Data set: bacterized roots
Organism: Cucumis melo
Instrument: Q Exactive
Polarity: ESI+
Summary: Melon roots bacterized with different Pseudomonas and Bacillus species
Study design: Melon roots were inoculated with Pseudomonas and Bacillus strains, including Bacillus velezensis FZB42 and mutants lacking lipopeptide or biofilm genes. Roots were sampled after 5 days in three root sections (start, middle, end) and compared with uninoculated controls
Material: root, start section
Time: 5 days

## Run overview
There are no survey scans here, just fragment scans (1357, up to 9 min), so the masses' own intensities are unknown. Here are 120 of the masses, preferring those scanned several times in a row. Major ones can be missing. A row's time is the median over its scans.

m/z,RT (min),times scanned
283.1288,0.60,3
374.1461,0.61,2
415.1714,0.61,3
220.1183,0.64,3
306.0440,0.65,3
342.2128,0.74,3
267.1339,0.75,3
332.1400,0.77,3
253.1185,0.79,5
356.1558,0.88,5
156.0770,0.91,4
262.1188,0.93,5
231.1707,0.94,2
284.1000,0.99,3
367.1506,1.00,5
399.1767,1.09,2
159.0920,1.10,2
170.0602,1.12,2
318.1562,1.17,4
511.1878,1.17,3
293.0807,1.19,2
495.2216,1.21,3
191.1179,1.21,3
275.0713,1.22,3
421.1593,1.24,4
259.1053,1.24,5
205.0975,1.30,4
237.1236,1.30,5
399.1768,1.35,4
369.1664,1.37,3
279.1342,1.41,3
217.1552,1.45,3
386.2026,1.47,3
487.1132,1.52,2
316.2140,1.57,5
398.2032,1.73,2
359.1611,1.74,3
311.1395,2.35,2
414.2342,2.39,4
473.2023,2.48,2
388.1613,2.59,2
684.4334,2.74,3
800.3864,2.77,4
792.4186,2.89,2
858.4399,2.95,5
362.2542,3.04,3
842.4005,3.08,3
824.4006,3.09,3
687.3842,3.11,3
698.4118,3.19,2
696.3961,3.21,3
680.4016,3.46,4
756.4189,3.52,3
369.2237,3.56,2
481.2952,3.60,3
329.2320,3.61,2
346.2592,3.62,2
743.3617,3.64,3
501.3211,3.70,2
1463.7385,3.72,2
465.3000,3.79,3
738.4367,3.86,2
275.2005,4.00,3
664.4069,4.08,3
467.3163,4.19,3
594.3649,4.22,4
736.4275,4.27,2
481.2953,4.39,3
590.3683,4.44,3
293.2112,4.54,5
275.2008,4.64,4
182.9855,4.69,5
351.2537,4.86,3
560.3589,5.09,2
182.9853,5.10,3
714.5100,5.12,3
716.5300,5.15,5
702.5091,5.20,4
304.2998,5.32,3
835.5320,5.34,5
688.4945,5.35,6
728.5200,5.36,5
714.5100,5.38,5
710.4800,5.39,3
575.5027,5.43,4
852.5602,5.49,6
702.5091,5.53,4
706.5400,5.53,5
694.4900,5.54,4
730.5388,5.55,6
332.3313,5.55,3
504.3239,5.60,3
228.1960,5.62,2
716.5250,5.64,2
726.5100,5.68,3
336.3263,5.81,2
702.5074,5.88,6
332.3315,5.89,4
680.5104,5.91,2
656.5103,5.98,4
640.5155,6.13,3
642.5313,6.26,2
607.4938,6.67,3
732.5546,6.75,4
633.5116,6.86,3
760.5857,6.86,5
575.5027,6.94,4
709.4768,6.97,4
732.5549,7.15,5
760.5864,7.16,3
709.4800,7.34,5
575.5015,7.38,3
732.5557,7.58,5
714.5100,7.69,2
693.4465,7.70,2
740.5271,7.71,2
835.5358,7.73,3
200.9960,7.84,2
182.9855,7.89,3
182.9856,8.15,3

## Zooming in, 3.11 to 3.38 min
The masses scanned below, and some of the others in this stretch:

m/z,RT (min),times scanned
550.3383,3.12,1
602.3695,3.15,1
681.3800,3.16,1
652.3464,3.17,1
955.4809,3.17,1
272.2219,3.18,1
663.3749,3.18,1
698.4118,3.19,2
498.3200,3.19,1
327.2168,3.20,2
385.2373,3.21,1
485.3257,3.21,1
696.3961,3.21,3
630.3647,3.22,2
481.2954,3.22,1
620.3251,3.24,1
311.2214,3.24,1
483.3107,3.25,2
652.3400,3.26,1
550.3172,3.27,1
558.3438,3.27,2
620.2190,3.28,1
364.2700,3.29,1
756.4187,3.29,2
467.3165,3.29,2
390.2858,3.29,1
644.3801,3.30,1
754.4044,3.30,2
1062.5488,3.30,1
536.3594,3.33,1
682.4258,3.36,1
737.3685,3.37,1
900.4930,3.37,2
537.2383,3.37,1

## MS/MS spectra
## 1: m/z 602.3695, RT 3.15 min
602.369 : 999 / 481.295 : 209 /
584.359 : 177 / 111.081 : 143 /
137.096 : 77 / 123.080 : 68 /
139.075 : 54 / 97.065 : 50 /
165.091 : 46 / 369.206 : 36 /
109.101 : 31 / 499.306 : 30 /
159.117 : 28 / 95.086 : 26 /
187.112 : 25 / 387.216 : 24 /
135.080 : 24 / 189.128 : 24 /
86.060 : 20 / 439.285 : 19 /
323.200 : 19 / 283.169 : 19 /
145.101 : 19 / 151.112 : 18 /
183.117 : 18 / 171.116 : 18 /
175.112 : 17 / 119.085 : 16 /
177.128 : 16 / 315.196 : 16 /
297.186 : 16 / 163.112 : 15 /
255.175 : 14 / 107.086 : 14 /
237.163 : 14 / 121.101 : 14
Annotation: Ion formula C34H52NO8+; adduct and structure open. Confidence 0.92.
Annotated peaks: 602.369: C34H52NO8+ precursor; 584.359: C34H50NO7+ (H2O lost); 499.306: C30H43O6+; 481.295: C30H41O5+; 439.285: C28H39O4+; 387.216: C23H31O5+; 369.206: C23H29O4+; 323.200: C22H27O2+; 315.196: C20H27O3+; 297.186: C20H25O2+; 283.169: C19H23O2+; 255.175: C18H23O+; 237.163: C18H21+; 189.128: C13H17O+; 187.112: C13H15O+; 183.117: C14H15+; 177.128: C12H17O+; 175.112: C12H15O+; 171.116: C13H15+; 165.091: C10H13O2+; 163.112: C11H15O+; 159.117: C12H15+; 151.112: C10H15O+; 145.101: C11H13+; 139.075: C8H11O2+; 137.096: C9H13O+; 135.080: C9H11O+; 123.080: C8H11O+; 119.085: C9H11+; 111.081: C7H11O+; 109.101: C8H13+; 107.086: C8H11+; 97.065: C6H9O+; 95.086: C7H11+; 86.060: C4H8NO+

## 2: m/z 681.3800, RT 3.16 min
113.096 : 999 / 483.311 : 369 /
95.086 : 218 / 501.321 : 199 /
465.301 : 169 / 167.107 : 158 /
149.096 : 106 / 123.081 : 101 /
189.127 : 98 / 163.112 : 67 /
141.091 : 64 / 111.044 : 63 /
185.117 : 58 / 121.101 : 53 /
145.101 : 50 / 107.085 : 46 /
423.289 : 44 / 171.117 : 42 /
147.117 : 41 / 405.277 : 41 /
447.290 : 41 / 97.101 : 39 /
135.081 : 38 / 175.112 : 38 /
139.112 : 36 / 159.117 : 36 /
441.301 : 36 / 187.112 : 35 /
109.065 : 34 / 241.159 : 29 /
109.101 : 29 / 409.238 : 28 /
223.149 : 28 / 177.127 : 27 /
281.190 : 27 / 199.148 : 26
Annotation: Tentatively CC(C)(O)CCC(=O)C(C)(O)C1C(O)CC2(C)C3CC=C4C(CC(OC5OC(CO)C(O)C(O)C5O)C(=O)C4(C)C)C3(C)C(=O)CC12C or a related isomer (C36H56O12, [M+H]+). Confidence 0.51.
Annotated peaks: 501.321: C30H45O6+; 483.311: C30H43O5+; 423.289: C28H39O3+; 189.127: C13H17O+; 185.117: C10H17O3+; 171.117: C13H15+; 167.107: C10H15O2+; 163.112: C11H15O+; 149.096: C10H13O+; 147.117: C11H15+; 145.101: C11H13+; 141.091: C8H13O2+; 123.081: C8H11O+; 113.096: C7H13O+; 111.044: C6H7O2+; 107.085: C8H11+; 95.086: C7H11+

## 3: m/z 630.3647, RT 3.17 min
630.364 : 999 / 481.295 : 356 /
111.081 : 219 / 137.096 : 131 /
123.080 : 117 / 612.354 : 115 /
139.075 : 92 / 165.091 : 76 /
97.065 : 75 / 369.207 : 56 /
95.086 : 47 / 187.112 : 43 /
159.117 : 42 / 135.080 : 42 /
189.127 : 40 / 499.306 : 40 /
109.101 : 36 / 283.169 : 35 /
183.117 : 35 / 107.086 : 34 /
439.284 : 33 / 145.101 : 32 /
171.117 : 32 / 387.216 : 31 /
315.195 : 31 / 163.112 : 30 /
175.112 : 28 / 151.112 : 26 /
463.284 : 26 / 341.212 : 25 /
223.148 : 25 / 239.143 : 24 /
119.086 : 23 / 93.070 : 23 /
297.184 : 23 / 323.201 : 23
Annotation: Tentative composition C35H52NO9+. This ion alone may not settle the call. Confidence 0.69.
Annotated peaks: 630.364: C35H52NO9+ precursor; 612.354: C35H50NO8+ (H2O lost); 499.306: C30H43O6+; 481.295: C30H41O5+; 463.284: C30H39O4+; 439.284: C28H39O4+; 387.216: C23H31O5+; 369.207: C23H29O4+; 341.212: C22H29O3+; 323.201: C22H27O2+; 315.195: C20H27O3+; 297.184: C20H25O2+; 283.169: C19H23O2+; 239.143: C17H19O+; 223.148: C17H19+; 189.127: C13H17O+; 187.112: C13H15O+; 183.117: C14H15+; 175.112: C12H15O+; 171.117: C13H15+; 165.091: C10H13O2+; 163.112: C11H15O+; 159.117: C12H15+; 151.112: C10H15O+; 145.101: C11H13+; 139.075: C8H11O2+; 137.096: C9H13O+; 135.080: C9H11O+; 123.080: C8H11O+; 119.086: C9H11+; 111.081: C7H11O+; 109.101: C8H13+; 107.086: C8H11+; 97.065: C6H9O+; 95.086: C7H11+; 93.070: C7H9+

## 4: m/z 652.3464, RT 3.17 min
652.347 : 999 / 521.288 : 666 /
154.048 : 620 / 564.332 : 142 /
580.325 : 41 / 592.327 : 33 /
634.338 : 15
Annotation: Tentative composition C35H51NNaO9+. Confidence 0.70.
Chance of each structure for C35H51NO9 [M+Na]+: COC(=O)C=C1CC2CC(=O)OC(C=CC=CCCOC(=O)N3CCOCC3)C(C)C=CC(C)CC3CCCC(CC(C1)O2)O3, p=0.13; none of these, p=0.87
Annotated peaks: 652.347: C35H51NNaO9+ precursor; 154.048: C5H9NNaO3+

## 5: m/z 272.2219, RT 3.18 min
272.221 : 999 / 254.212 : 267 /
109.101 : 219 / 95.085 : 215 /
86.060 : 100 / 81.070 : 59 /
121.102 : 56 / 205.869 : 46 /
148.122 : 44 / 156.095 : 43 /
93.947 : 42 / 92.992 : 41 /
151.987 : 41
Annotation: Ion formula C15H30NO3+; adduct and structure open. Confidence 0.99.
Annotated peaks: 272.221: C15H30NO3+ precursor; 254.212: C15H28NO2+ (H2O lost); 109.101: C8H13+; 95.085: C7H11+; 86.060: C4H8NO+; 81.070: C6H9+

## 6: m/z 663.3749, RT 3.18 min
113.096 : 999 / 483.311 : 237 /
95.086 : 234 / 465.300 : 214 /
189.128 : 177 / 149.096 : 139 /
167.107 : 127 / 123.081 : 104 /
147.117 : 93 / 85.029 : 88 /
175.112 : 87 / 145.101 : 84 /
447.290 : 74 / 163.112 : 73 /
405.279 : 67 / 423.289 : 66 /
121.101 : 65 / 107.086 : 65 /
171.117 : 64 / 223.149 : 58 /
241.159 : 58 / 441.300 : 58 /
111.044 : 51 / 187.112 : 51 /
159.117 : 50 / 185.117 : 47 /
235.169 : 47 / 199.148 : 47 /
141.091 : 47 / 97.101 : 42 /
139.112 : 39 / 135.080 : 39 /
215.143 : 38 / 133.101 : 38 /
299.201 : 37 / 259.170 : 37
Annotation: Ion formula C36H55O11+; adduct and structure open. Confidence 0.99.
Annotated peaks: 483.311: C30H43O5+; 465.300: C30H41O4+; 441.300: C28H41O4+; 423.289: C28H39O3+; 405.279: C28H37O2+; 241.159: C17H21O+; 235.169: C15H23O2+; 223.149: C17H19+; 199.148: C15H19+; 189.128: C13H17O+; 187.112: C13H15O+; 185.117: C10H17O3+; 175.112: C12H15O+; 171.117: C13H15+; 167.107: C10H15O2+; 163.112: C11H15O+; 159.117: C12H15+; 149.096: C10H13O+; 147.117: C11H15+; 145.101: C11H13+; 141.091: C8H13O2+; 123.081: C8H11O+; 113.096: C7H13O+; 111.044: C6H7O2+; 107.086: C8H11+; 97.101: C7H13+; 95.086: C7H11+; 85.029: C4H5O2+

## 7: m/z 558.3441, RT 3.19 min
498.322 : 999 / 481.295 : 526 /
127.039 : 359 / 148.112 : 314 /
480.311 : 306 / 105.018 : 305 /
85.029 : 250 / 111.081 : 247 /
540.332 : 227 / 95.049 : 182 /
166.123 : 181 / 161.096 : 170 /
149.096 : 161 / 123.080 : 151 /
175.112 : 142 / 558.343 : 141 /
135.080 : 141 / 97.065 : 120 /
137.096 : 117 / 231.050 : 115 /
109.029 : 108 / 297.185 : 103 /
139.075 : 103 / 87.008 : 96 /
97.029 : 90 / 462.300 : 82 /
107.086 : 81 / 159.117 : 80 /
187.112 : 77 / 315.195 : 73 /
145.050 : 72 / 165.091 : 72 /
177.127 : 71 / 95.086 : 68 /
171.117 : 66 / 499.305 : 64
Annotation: [M+H]+ of C32H47NO7; best candidate, uncertain: CC(=O)OC(C)(C)C=CC(=O)C(C)(O)C1C(O)CC2(C)C3CC=C4C(CC(N)C(=O)C4(C)C)C3(C)C(=O)CC12C. A better scan would help confirm this. Confidence 0.63.
Chance of each structure for C32H47NO7 [M+H]+: CC(=O)OC(C)(C)C=CC(=O)C(C)(O)C1C(O)CC2(C)C3CC=C4C(CC(N)C(=O)C4(C)C)C3(C)C(=O)CC12C, p=0.63; none of these, p=0.37
Annotated peaks: 558.343: C32H48NO7+ precursor; 540.332: C32H46NO6+ (H2O lost); 499.305: C30H43O6+ (C2H5NO lost); 498.322: C30H44NO5+ (C2H4O2 lost); 481.295: C30H41O5+ (C2H7NO2 lost); 480.311: C30H42NO4+ (C2H6O3 lost); 462.300: C30H40NO3+; 315.195: C20H27O3+; 297.185: C20H25O2+; 231.050: C9H11O7+; 187.112: C13H15O+; 177.127: C12H17O+; 175.112: C12H15O+; 171.117: C13H15+; 166.123: C10H16NO+; 165.091: C10H13O2+; 161.096: C11H13O+; 159.117: C12H15+; 149.096: C10H13O+; 148.112: C10H14N+; 145.050: C6H9O4+; 139.075: C8H11O2+; 137.096: C9H13O+; 135.080: C9H11O+; 127.039: C6H7O3+; 123.080: C8H11O+; 111.081: C7H11O+; 109.029: C6H5O2+; 107.086: C8H11+; 105.018: C3H5O4+; 97.065: C6H9O+; 97.029: C5H5O2+; 95.086: C7H11+; 95.049: C6H7O+; 87.008: C3H3O3+; 85.029: C4H5O2+

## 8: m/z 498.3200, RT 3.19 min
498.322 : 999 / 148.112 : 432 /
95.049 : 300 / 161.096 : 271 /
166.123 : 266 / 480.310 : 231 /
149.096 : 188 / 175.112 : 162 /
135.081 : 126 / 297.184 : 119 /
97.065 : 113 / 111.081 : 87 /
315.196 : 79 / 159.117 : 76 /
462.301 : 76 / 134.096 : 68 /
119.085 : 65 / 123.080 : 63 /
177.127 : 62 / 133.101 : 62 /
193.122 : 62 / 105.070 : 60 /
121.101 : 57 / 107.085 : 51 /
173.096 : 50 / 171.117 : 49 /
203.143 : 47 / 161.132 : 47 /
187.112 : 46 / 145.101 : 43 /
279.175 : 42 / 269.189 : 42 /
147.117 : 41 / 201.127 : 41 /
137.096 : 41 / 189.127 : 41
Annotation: Level 4: C30H44NO5+.
Annotated peaks: 498.322: C30H44NO5+ precursor; 480.310: C30H42NO4+ (H2O lost); 462.301: C30H40NO3+ (2 H2O lost); 315.196: C20H27O3+; 297.184: C20H25O2+; 279.175: C20H23O+; 269.189: C19H25O+; 203.143: C14H19O+; 201.127: C14H17O+; 193.122: C12H17O2+; 189.127: C13H17O+; 187.112: C13H15O+; 177.127: C12H17O+; 175.112: C12H15O+; 173.096: C12H13O+; 171.117: C13H15+; 166.123: C10H16NO+; 161.132: C12H17+; 161.096: C11H13O+; 159.117: C12H15+; 149.096: C10H13O+; 148.112: C10H14N+; 147.117: C11H15+; 145.101: C11H13+; 137.096: C9H13O+; 135.081: C9H11O+; 134.096: C9H12N+; 133.101: C10H13+; 123.080: C8H11O+; 119.085: C9H11+; 111.081: C7H11O+; 107.085: C8H11+; 105.070: C8H9+; 97.065: C6H9O+; 95.049: C6H7O+

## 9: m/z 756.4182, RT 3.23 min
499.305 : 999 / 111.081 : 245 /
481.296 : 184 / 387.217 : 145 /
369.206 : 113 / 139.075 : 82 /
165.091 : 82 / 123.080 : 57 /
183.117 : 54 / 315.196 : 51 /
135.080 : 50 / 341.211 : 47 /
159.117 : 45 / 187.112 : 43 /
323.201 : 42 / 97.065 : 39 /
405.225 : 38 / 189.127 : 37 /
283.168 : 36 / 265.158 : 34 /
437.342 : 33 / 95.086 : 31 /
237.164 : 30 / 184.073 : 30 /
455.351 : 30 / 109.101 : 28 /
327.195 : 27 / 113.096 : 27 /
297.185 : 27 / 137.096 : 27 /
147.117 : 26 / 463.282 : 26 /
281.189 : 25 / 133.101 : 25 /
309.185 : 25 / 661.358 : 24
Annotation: Ion C38H62NO14+, likely [M+NH4]+ of C38H58O14; structure open. Confidence 0.72.
Chance of each structure for C38H58O14 [M+NH4]+: CC(=O)OC(C)(C)C=CC(=O)C(C)(O)C1C(O)CC2(C)C3C(O)C=C4C(CC(OC5OC(CO)C(O)C(O)C5O)C(O)C4(C)C)C3(C)C(=O)CC12C (in silico), p=0.10; none of these, p=0.90
Annotated peaks: 499.305: C30H43O6+; 387.217: C23H31O5+; 369.206: C23H29O4+; 341.211: C22H29O3+; 323.201: C22H27O2+; 315.196: C20H27O3+; 187.112: C13H15O+; 183.117: C14H15+; 165.091: C10H13O2+; 159.117: C12H15+; 139.075: C8H11O2+; 135.080: C9H11O+; 123.080: C8H11O+; 111.081: C7H11O+

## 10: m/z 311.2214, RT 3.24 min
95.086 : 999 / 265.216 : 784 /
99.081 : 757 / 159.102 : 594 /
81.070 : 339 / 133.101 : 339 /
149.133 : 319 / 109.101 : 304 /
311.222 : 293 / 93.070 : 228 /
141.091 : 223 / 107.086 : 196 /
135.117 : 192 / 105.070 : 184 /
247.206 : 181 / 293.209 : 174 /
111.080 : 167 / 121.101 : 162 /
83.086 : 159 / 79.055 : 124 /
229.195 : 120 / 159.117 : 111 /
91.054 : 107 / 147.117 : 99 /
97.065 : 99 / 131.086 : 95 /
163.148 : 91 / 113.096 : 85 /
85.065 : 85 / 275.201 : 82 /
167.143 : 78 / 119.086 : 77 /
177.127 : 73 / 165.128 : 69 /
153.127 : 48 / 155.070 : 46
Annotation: Ion formula C18H31O4+; adduct and structure open. Confidence 1.00.
Annotated peaks: 311.222: C18H31O4+ precursor; 275.201: C18H27O2+ (2 H2O lost); 265.216: C17H29O2+ (CH2O2 lost); 247.206: C17H27O+ (CH2O2 + H2O lost); 229.195: C17H25+; 177.127: C12H17O+; 167.143: C11H19O+; 165.128: C11H17O+; 163.148: C12H19+; 159.117: C12H15+; 159.102: C8H15O3+; 155.070: C8H11O3+; 153.127: C10H17O+; 149.133: C11H17+; 147.117: C11H15+; 141.091: C8H13O2+; 135.117: C10H15+; 133.101: C10H13+; 131.086: C10H11+; 119.086: C9H11+; 113.096: C7H13O+; 111.080: C7H11O+; 109.101: C8H13+; 107.086: C8H11+; 105.070: C8H9+; 99.081: C6H11O+; 97.065: C6H9O+; 95.086: C7H11+; 93.070: C7H9+; 91.054: C7H7+; 85.065: C5H9O+; 83.086: C6H11+; 81.070: C6H9+; 79.055: C6H7+

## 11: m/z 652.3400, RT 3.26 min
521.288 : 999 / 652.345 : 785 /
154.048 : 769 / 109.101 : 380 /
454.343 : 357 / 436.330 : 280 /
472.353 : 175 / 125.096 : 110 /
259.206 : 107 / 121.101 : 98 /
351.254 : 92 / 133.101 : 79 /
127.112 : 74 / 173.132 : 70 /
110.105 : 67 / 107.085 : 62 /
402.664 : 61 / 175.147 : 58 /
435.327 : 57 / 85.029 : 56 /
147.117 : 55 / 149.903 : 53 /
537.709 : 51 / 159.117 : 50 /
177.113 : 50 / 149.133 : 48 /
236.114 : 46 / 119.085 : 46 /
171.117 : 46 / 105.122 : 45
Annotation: Fragments with one fitting formula: 173.132 C13H17+, 159.117 C12H15+, 147.117 C11H15+, 133.101 C10H13+, 109.101 C8H13+, 107.085 C8H11+, 85.029 C4H5O2+.

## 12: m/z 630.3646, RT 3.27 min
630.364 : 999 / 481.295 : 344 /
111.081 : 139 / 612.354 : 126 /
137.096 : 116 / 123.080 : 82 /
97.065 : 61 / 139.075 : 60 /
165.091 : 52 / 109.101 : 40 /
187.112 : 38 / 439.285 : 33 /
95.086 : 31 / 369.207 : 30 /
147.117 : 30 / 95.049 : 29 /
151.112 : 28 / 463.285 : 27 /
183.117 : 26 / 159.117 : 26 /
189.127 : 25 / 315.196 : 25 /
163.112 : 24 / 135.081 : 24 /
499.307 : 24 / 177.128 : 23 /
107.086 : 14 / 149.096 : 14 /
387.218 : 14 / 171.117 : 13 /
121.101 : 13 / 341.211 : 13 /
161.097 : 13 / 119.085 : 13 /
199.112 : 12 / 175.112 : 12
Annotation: The ion is best explained as C35H52NO9+.
Annotated peaks: 630.364: C35H52NO9+ precursor; 612.354: C35H50NO8+ (H2O lost); 499.307: C30H43O6+; 481.295: C30H41O5+; 463.285: C30H39O4+; 439.285: C28H39O4+; 369.207: C23H29O4+; 315.196: C20H27O3+; 189.127: C13H17O+; 187.112: C13H15O+; 183.117: C14H15+; 177.128: C12H17O+; 165.091: C10H13O2+; 163.112: C11H15O+; 159.117: C12H15+; 151.112: C10H15O+; 147.117: C11H15+; 139.075: C8H11O2+; 137.096: C9H13O+; 135.081: C9H11O+; 123.080: C8H11O+; 111.081: C7H11O+; 109.101: C8H13+; 107.086: C8H11+; 97.065: C6H9O+; 95.086: C7H11+; 95.049: C6H7O+

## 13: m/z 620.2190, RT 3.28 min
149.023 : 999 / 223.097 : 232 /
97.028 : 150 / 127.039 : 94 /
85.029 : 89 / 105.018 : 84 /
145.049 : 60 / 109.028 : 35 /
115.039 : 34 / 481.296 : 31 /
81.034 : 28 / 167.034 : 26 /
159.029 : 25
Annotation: Tentative composition C26H38NO16+. Confidence 0.81.
Annotated peaks: 223.097: C12H15O4+; 149.023: C8H5O3+; 145.049: C6H9O4+; 127.039: C6H7O3+; 105.018: C3H5O4+; 97.028: C5H5O2+; 85.029: C4H5O2+

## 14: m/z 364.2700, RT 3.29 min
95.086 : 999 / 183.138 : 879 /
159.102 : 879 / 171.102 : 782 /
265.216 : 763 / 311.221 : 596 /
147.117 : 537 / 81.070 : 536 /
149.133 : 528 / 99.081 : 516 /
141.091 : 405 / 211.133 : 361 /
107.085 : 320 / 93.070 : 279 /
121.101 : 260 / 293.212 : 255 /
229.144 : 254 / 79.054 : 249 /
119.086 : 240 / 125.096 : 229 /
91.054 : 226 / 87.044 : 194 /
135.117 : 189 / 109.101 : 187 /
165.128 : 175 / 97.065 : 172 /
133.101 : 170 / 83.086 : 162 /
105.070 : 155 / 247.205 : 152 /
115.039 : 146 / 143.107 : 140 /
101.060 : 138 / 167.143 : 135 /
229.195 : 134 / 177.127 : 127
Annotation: Ion C18H38NO6+, likely [M+NH4]+ of C18H34O6; structure open. Confidence 0.98.
Annotated peaks: 311.221: C18H31O4+ (2 H2O + NH3 lost); 293.212: C18H29O3+; 265.216: C17H29O2+; 247.205: C17H27O+; 229.195: C17H25+; 183.138: C11H19O2+; 177.127: C12H17O+; 171.102: C9H15O3+; 167.143: C11H19O+; 165.128: C11H17O+; 159.102: C8H15O3+; 149.133: C11H17+; 147.117: C11H15+; 143.107: C8H15O2+; 141.091: C8H13O2+; 135.117: C10H15+; 133.101: C10H13+; 125.096: C8H13O+; 119.086: C9H11+; 115.039: C5H7O3+; 109.101: C8H13+; 107.085: C8H11+; 105.070: C8H9+; 101.060: C5H9O2+; 99.081: C6H11O+; 97.065: C6H9O+; 95.086: C7H11+; 93.070: C7H9+; 91.054: C7H7+; 87.044: C4H7O2+; 83.086: C6H11+; 81.070: C6H9+; 79.054: C6H7+

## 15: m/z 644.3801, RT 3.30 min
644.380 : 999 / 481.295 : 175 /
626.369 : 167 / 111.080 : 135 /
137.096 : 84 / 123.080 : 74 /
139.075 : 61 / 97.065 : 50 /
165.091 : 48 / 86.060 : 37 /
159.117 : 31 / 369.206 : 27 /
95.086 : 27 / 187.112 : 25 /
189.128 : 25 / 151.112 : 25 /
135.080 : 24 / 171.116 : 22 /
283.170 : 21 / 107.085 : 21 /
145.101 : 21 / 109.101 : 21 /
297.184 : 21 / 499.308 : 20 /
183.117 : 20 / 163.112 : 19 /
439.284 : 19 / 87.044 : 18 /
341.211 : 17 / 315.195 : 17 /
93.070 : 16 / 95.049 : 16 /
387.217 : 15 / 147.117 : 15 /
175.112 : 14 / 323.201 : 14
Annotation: Precursor ion composition C36H54NO9+; no structure assigned.
Annotated peaks: 644.380: C36H54NO9+ precursor; 626.369: C36H52NO8+ (H2O lost); 499.308: C30H43O6+; 481.295: C30H41O5+; 439.284: C28H39O4+; 387.217: C23H31O5+; 369.206: C23H29O4+; 341.211: C22H29O3+; 323.201: C22H27O2+; 315.195: C20H27O3+; 297.184: C20H25O2+; 283.170: C19H23O2+; 189.128: C13H17O+; 187.112: C13H15O+; 183.117: C14H15+; 175.112: C12H15O+; 171.116: C13H15+; 165.091: C10H13O2+; 163.112: C11H15O+; 159.117: C12H15+; 151.112: C10H15O+; 147.117: C11H15+; 145.101: C11H13+; 139.075: C8H11O2+; 137.096: C9H13O+; 135.080: C9H11O+; 123.080: C8H11O+; 111.080: C7H11O+; 109.101: C8H13+; 107.085: C8H11+; 97.065: C6H9O+; 95.086: C7H11+; 95.049: C6H7O+; 93.070: C7H9+; 87.044: C4H7O2+; 86.060: C4H8NO+

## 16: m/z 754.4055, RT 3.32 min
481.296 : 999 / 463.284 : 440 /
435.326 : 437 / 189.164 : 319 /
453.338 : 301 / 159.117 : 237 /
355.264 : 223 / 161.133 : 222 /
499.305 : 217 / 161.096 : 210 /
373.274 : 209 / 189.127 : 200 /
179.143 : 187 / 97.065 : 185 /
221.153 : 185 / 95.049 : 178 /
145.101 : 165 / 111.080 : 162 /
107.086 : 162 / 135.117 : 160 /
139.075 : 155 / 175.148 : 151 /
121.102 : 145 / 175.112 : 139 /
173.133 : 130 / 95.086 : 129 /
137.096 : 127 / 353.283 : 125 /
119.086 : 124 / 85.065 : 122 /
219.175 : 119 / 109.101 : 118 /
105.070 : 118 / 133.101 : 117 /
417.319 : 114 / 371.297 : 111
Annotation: Ion C38H60NO14+, likely [M+NH4]+ of C38H56O14; structure open. This ion alone may not settle the call. Confidence 0.78.
Annotated peaks: 499.305: C30H43O6+; 481.296: C30H41O5+; 453.338: C30H45O3+; 435.326: C30H43O2+; 373.274: C24H37O3+; 355.264: C24H35O2+; 353.283: C25H37O+; 221.153: C14H21O2+; 219.175: C15H23O+; 189.164: C14H21+; 189.127: C13H17O+; 179.143: C12H19O+; 175.148: C13H19+; 175.112: C12H15O+; 173.133: C13H17+; 161.133: C12H17+; 161.096: C11H13O+; 159.117: C12H15+; 145.101: C11H13+; 139.075: C8H11O2+; 137.096: C9H13O+; 135.117: C10H15+; 133.101: C10H13+; 119.086: C9H11+; 111.080: C7H11O+; 109.101: C8H13+; 107.086: C8H11+; 105.070: C8H9+; 97.065: C6H9O+; 95.086: C7H11+; 95.049: C6H7O+; 85.065: C5H9O+

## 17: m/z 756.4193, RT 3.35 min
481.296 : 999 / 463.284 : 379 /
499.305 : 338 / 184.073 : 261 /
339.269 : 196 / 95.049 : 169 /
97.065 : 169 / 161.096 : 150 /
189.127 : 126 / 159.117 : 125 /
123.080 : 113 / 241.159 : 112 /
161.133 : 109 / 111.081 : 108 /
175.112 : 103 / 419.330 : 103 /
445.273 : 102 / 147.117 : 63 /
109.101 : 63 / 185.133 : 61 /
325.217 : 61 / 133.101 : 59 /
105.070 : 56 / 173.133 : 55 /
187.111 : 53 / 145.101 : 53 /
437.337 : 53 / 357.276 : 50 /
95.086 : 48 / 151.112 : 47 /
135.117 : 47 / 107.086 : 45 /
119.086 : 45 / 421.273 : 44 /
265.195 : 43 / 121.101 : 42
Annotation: Tentative composition C38H62NO14+. Confidence 0.76.
Annotated peaks: 499.305: C30H43O6+; 419.330: C30H43O+; 339.269: C24H35O+; 325.217: C22H29O2+; 265.195: C20H25+; 241.159: C17H21O+; 189.127: C13H17O+; 187.111: C13H15O+; 185.133: C14H17+; 175.112: C12H15O+; 173.133: C13H17+; 161.133: C12H17+; 161.096: C11H13O+; 159.117: C12H15+; 151.112: C10H15O+; 147.117: C11H15+; 145.101: C11H13+; 135.117: C10H15+; 133.101: C10H13+; 123.080: C8H11O+; 119.086: C9H11+; 111.081: C7H11O+; 109.101: C8H13+; 107.086: C8H11+; 105.070: C8H9+; 97.065: C6H9O+; 95.086: C7H11+; 95.049: C6H7O+

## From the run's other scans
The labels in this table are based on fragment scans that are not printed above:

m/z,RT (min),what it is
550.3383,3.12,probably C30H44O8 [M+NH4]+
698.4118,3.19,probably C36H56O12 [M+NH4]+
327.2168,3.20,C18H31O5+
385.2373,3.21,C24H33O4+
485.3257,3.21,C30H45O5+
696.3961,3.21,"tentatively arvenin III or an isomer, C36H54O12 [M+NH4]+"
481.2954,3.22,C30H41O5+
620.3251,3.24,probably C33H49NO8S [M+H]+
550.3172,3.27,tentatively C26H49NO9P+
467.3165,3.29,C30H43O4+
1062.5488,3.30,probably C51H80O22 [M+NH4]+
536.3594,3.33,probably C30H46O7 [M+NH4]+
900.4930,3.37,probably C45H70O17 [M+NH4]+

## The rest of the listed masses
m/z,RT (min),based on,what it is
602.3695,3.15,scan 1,C34H52NO8+
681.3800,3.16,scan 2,"tentatively CC(C)(O)CCC(=O)C(C)(O)C1C(O)CC2(C)C3CC=C4C(CC(OC5OC(CO)C(O)C(O)C5O)C(=O)C4(C)C)C3(C)C(=O)CC12C or an isomer, C36H56O12 [M+H]+"
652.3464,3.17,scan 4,tentatively C35H51NNaO9+
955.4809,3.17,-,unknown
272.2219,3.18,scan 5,C15H30NO3+
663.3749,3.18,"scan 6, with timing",probably [M+H-H2O]+ of the molecule that gives 698.4118 (C36H56O12)
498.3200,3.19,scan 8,C30H44NO5+
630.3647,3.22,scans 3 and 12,tentatively C35H52NO9+
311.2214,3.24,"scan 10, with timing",probably [M+H-2H2O]+ of the molecule that gives 364.2700 (C18H34O6)
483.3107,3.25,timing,probably [M+H-2H2O]+ of the molecule that gives 536.3594 (C30H46O7)
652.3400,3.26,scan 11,unknown
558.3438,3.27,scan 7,"tentatively CC(=O)OC(C)(C)C=CC(=O)C(C)(O)C1C(O)CC2(C)C3CC=C4C(CC(N)C(=O)C4(C)C)C3(C)C(=O)CC12C, C32H47NO7 [M+H]+"
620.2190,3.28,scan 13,tentatively C26H38NO16+
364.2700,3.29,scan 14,probably C18H34O6 [M+NH4]+
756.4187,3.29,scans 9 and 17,probably C38H58O14 [M+NH4]+
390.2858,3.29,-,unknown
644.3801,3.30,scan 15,C36H54NO9+
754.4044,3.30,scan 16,probably C38H56O14 [M+NH4]+
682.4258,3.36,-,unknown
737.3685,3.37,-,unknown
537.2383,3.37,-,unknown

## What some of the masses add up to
- At 3.19 min, 2 masses probably come from one molecule, C36H56O12: 698.4118 [M+NH4]+ and 663.3749 [M+H-H2O]+.
- At 3.29 min, 2 masses probably come from one molecule, C18H34O6: 364.2700 [M+NH4]+ and 311.2214 [M+H-2H2O]+.
- At 3.33 min, 2 masses probably come from one molecule, C30H46O7: 536.3594 [M+NH4]+ and 483.3107 [M+H-2H2O]+.